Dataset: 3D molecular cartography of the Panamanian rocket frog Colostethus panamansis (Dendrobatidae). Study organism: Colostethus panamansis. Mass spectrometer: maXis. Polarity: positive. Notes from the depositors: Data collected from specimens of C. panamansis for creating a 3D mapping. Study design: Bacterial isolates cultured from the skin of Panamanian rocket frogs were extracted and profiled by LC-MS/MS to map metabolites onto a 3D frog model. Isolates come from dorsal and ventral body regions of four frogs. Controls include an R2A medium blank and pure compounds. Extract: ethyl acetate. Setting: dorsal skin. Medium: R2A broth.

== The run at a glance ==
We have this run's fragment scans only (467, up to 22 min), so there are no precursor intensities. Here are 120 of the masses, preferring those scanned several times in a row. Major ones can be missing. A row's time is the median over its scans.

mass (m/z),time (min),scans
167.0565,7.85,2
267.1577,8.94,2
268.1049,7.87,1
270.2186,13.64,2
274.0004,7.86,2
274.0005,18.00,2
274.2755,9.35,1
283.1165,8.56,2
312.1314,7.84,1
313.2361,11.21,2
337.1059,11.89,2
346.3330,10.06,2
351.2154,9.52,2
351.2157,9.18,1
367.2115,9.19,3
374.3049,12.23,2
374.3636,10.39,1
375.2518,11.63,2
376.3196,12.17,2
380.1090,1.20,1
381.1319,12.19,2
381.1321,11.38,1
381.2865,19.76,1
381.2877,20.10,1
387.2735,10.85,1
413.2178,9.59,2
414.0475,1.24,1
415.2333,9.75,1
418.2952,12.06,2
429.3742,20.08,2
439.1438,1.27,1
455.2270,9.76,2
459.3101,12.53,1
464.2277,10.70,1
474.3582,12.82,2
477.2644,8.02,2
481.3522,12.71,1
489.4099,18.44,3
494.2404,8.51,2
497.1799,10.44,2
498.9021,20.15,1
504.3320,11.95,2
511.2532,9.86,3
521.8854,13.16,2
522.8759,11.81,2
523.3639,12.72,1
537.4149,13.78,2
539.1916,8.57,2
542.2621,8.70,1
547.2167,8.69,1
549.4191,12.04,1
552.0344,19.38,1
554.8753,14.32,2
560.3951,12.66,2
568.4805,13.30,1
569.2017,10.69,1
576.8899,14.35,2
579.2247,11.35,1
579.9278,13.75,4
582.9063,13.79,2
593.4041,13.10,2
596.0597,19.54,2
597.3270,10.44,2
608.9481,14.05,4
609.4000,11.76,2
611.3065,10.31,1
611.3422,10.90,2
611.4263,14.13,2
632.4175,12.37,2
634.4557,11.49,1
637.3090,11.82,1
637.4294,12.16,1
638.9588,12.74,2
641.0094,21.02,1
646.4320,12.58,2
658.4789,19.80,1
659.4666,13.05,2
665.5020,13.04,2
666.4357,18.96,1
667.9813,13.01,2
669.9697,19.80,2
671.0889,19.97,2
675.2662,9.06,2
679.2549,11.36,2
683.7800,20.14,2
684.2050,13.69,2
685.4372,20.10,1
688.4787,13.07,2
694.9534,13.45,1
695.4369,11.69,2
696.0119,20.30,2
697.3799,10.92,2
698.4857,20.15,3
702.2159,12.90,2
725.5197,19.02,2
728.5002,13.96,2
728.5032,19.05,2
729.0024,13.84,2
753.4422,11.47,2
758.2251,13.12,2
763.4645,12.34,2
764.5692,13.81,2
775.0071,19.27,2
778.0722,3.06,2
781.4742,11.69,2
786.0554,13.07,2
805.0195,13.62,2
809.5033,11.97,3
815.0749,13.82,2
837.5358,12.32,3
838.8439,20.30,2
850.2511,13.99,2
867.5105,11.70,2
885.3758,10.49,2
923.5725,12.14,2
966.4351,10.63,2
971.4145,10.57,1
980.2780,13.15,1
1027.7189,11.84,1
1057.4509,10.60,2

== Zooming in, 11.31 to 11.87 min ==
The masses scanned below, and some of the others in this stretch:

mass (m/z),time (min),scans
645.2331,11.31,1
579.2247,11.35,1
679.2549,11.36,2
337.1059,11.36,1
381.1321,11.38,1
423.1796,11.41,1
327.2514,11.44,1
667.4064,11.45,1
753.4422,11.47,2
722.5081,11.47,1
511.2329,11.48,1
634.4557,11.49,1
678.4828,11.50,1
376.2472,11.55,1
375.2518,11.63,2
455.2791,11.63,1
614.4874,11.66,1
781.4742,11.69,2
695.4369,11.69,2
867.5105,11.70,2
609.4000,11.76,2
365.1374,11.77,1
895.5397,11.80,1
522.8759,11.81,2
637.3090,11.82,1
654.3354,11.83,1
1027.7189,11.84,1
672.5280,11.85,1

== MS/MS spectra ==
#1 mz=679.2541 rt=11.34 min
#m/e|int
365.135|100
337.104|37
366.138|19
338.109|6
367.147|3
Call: Candidate ion formulas, none certain: C40H39O10+ 0.13. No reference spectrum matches.

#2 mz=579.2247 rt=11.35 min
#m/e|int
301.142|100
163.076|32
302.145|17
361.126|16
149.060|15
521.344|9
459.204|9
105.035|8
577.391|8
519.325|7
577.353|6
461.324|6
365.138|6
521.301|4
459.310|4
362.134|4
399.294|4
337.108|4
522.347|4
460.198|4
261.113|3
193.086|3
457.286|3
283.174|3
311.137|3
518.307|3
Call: Best ion formula, uncertain: C32H35O10+. Another ion of the same compound would help confirm this.
Peak formulas, by exact mass:
- 459.204 C25H31O8+
- 365.138 C22H21O5+
- 361.126 C19H21O7+
- 301.142 C18H21O4+
- 163.076 C10H11O2+
- 149.060 C9H9O2+
- 105.035 C7H5O+

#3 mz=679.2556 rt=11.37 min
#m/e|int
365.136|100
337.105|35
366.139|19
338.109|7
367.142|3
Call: Candidate ion formulas, none certain: C40H39O10+ 0.19. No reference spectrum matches.

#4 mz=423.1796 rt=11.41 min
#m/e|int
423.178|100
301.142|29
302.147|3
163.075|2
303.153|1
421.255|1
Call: Ion C23H28NaO6+, likely [M+Na]+ of C23H28O6; structure open.
Candidates for C23H28O6 [M+Na]+, with the chance of each:
- 28% 2-[2-(2-benzoyloxypropoxy)propoxy]propyl benzoate, CC(COC(=O)c1ccccc1)OCC(C)OCC(C)OC(=O)c1ccccc1
- 5% [1-benzoyloxy-1-hydroxy-2-(1-hydroxypropyl)hexyl] benzoate, CCCCC(C(O)CC)C(O)(OC(=O)c1ccccc1)OC(=O)c1ccccc1
- 5% (1-benzoyloxy-4-ethyl-3,5-dihydroxyheptyl) benzoate, CCC(O)C(CC)C(O)CC(OC(=O)c1ccccc1)OC(=O)c1ccccc1
- 5% 3-[3-(3-benzoyloxypropoxy)propoxy]propyl benzoate, O=C(OCCCOCCCOCCCOC(=O)c1ccccc1)c1ccccc1
- 4% (1-benzoyloxy-3,5-dihydroxy-2,4-dimethylheptyl) benzoate, CCC(O)C(C)C(O)C(C)C(OC(=O)c1ccccc1)OC(=O)c1ccccc1
- 53% none of these
Peak formulas, by exact mass:
- 423.178 precursor
- 163.075 C10H11O2+

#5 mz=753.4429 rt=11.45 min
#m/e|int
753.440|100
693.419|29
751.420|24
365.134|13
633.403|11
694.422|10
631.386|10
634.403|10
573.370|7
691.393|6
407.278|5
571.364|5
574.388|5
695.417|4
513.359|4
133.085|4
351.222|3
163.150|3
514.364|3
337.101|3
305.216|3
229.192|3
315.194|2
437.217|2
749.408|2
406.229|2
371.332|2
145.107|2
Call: Precursor loses C2H4O2 to 693.419. Low-mass fragments fit 163.150 C12H19+. Formula: undetermined. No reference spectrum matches.

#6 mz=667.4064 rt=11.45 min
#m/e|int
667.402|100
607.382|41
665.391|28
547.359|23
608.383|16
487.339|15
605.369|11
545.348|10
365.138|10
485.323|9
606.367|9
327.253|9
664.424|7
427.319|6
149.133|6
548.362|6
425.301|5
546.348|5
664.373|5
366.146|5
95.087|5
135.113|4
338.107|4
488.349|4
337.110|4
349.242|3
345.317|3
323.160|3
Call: Precursor loses C2H4O2 to 607.382, C6H12O6 to 487.339. Low-mass fragments fit 149.133 C11H17+, 95.087 C7H11+. Formula: undetermined. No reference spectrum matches.

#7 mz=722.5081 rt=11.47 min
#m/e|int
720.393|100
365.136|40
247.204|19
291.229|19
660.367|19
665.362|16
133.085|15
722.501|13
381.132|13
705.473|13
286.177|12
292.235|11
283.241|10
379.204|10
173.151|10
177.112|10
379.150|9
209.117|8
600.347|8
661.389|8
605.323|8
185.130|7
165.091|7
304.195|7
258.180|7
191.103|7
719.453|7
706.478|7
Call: Best ion formula, uncertain: C37H72NO12+. A better scan would help confirm this.

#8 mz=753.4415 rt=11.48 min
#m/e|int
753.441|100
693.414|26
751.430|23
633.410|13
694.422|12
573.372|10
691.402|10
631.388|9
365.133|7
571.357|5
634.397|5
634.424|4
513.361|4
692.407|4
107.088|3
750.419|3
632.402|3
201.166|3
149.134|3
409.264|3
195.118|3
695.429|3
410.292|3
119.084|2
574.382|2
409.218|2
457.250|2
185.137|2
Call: Precursor loses C2H4O2 to 693.414, C6H12O6 to 573.372. Low-mass fragments fit 149.134 C11H17+. Formula: undetermined. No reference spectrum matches.

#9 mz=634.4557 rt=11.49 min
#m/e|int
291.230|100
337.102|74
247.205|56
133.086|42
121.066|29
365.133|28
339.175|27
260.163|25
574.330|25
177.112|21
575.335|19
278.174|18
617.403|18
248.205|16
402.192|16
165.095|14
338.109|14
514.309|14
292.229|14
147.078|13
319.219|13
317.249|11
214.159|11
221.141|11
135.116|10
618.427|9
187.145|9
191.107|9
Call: Ion formula C33H64NO10+; adduct and structure open.
Peak formulas, by exact mass:
- 618.427 C32H60NO10+
- 338.109 C12H20NO10+
- 317.249 C21H33O2+
- 292.229 C18H30NO2+
- 291.230 C19H31O2+
- 278.174 C16H24NO3+
- 260.163 C16H22NO2+
- 247.205 C17H27O+
- 214.159 C15H20N+
- 191.107 C12H15O2+
- 177.112 C8H17O4+
- 135.116 C10H15+
- 133.086 C6H13O3+
- 121.066 C8H9O+

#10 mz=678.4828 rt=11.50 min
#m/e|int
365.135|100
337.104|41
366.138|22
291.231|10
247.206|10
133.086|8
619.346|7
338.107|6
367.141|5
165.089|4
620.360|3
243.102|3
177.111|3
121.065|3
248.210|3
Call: Best ion formula, uncertain: C35H68NO11+. A better scan would help confirm this.

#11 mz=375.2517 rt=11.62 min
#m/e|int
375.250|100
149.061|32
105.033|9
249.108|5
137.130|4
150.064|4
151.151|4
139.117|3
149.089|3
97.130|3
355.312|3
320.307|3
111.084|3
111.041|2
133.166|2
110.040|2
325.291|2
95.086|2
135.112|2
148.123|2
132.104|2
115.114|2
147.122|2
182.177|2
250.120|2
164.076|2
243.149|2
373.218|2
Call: Low-mass fragments fit 132.104 C6H14NO2+. Formula: undetermined. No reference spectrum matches.

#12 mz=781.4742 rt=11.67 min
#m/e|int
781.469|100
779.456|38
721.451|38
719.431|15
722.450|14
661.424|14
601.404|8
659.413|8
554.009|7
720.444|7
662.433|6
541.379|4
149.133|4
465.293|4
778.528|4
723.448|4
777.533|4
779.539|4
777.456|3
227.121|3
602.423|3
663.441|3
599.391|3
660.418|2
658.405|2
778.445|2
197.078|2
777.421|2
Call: Precursor loses C2H4O2 to 721.451. Low-mass fragments fit 149.133 C11H17+. Formula: undetermined. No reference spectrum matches.

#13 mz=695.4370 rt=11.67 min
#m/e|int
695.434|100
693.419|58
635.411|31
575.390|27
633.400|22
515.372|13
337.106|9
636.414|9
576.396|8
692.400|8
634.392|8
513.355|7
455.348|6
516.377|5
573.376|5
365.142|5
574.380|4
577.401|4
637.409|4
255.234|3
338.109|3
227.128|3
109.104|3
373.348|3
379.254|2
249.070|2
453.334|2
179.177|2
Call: Precursor loses C2H4O2 to 635.411, C6H12O6 to 515.372. Formula: undetermined. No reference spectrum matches.

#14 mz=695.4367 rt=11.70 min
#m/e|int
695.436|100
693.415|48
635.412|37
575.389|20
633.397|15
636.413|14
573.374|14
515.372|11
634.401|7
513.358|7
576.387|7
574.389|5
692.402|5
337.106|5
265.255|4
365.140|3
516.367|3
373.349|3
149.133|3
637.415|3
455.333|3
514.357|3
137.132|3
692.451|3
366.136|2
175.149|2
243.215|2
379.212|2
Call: Precursor loses C2H4O2 to 635.412, C6H12O6 to 515.372. Low-mass fragments fit 149.133 C11H17+. Formula: undetermined. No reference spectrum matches.

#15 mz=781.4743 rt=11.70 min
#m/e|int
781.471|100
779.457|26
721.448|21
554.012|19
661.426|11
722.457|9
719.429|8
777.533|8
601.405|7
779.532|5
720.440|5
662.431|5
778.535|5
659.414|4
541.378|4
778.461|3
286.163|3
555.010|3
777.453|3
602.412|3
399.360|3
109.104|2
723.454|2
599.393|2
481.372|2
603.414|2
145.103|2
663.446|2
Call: Precursor loses C2H4O2 to 721.448, C6H12O6 to 601.405. Formula: undetermined. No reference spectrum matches.

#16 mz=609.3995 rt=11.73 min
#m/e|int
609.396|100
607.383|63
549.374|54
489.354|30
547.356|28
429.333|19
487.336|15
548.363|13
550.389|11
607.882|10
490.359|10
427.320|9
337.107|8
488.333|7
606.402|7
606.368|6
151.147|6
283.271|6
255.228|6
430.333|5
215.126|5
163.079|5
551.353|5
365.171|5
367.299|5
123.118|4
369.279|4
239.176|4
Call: Best ion formula, uncertain: C32H58NaO9+.
Peak formulas, by exact mass:
- 609.396 precursor
- 549.374 C30H54NaO7+
- 547.356 C30H52NaO7+
- 487.336 C28H48NaO5+
- 429.333 C26H46NaO3+
- 427.320 C26H44NaO3+
- 369.279 C23H38NaO2+
- 367.299 C24H40NaO+
- 123.118 C9H15+

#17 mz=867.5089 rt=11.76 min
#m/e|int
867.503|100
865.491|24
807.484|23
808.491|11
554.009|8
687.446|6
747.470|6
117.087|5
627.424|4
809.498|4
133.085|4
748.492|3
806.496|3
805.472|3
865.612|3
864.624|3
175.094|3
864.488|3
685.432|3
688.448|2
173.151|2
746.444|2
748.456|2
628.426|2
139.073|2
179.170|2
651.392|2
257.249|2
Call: Precursor loses C2H4O2 to 807.484, C6H12O6 to 687.446. Formula: undetermined. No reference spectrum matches.

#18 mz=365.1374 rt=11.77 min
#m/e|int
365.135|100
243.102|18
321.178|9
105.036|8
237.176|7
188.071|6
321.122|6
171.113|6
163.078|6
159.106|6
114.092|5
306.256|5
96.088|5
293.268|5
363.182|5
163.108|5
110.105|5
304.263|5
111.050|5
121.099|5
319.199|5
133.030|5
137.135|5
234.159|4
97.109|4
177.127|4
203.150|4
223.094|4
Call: Ion formula C20H22NaO5+; adduct and structure open. Another ion of the same compound would help confirm this.

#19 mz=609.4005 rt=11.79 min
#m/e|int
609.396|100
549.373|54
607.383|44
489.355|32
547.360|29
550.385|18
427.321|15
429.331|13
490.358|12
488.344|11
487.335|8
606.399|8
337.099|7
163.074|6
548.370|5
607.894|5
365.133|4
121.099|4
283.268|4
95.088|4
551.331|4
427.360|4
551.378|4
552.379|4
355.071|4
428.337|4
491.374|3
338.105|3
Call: Best ion formula, uncertain: C32H58NaO9+.
Peak formulas, by exact mass:
- 609.396 precursor
- 549.373 C30H54NaO7+
- 487.335 C28H48NaO5+
- 429.331 C26H46NaO3+
- 427.321 C26H44NaO3+

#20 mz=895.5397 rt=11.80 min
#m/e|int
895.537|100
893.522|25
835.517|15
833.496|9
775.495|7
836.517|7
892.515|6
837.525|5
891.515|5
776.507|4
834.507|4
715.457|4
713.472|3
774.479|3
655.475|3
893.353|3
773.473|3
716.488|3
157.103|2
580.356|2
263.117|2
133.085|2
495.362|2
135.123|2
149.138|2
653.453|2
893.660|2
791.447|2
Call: Precursor loses C2H4O2 to 835.517. Low-mass fragments fit 149.138 C5H17N4O+. Formula: undetermined. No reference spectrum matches.

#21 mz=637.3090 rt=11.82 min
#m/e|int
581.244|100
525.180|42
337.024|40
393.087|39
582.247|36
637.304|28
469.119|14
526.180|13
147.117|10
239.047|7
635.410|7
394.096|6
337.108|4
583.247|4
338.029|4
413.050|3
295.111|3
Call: Best ion formula, uncertain: C33H51O8P2+.
Candidates for C33H50O8P2 [M+H]+, with the chance of each:
- 47% CC(C)(C)c1ccc(OP2(=O)OCC3(CO2)COP(=O)(Oc2ccc(C(C)(C)C)cc2C(C)(C)C)OC3)c(C(C)(C)C)c1
- 53% none of these
Peak formulas, by exact mass:
- 637.304 precursor
- 581.244 C29H43O8P2+
- 525.180 C25H35O8P2+
- 469.119 C21H27O8P2+
- 393.087 C15H23O8P2+
- 147.117 C11H15+

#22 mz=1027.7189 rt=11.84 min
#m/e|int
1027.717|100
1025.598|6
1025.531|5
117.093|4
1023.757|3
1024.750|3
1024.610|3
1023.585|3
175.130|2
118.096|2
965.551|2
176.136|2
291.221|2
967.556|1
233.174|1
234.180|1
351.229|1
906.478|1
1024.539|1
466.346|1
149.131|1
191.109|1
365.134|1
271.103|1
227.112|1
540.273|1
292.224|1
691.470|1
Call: Best ion formula, uncertain: C51H104NaO18+. Another ion of the same compound would help confirm this.

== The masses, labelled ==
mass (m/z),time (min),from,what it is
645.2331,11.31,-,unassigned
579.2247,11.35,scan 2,tentatively C32H35O10+
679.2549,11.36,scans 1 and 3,unassigned
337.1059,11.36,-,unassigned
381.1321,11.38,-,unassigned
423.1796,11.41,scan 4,probably C23H28O6 [M+Na]+
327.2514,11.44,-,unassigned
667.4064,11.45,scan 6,unassigned
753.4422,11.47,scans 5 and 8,unassigned
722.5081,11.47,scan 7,tentatively C37H72NO12+
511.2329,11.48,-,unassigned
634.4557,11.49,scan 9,C33H64NO10+
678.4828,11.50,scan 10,tentatively C35H68NO11+
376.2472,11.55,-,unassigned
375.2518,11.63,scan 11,unassigned
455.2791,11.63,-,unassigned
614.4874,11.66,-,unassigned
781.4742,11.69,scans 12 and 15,unassigned
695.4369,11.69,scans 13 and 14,unassigned
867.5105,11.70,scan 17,unassigned
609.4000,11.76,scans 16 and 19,tentatively C32H58NaO9+
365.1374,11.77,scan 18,probably C20H22NaO5+
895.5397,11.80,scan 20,unassigned
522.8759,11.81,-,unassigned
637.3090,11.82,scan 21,tentatively C33H51O8P2+
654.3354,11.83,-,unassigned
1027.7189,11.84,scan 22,tentatively C51H104NaO18+
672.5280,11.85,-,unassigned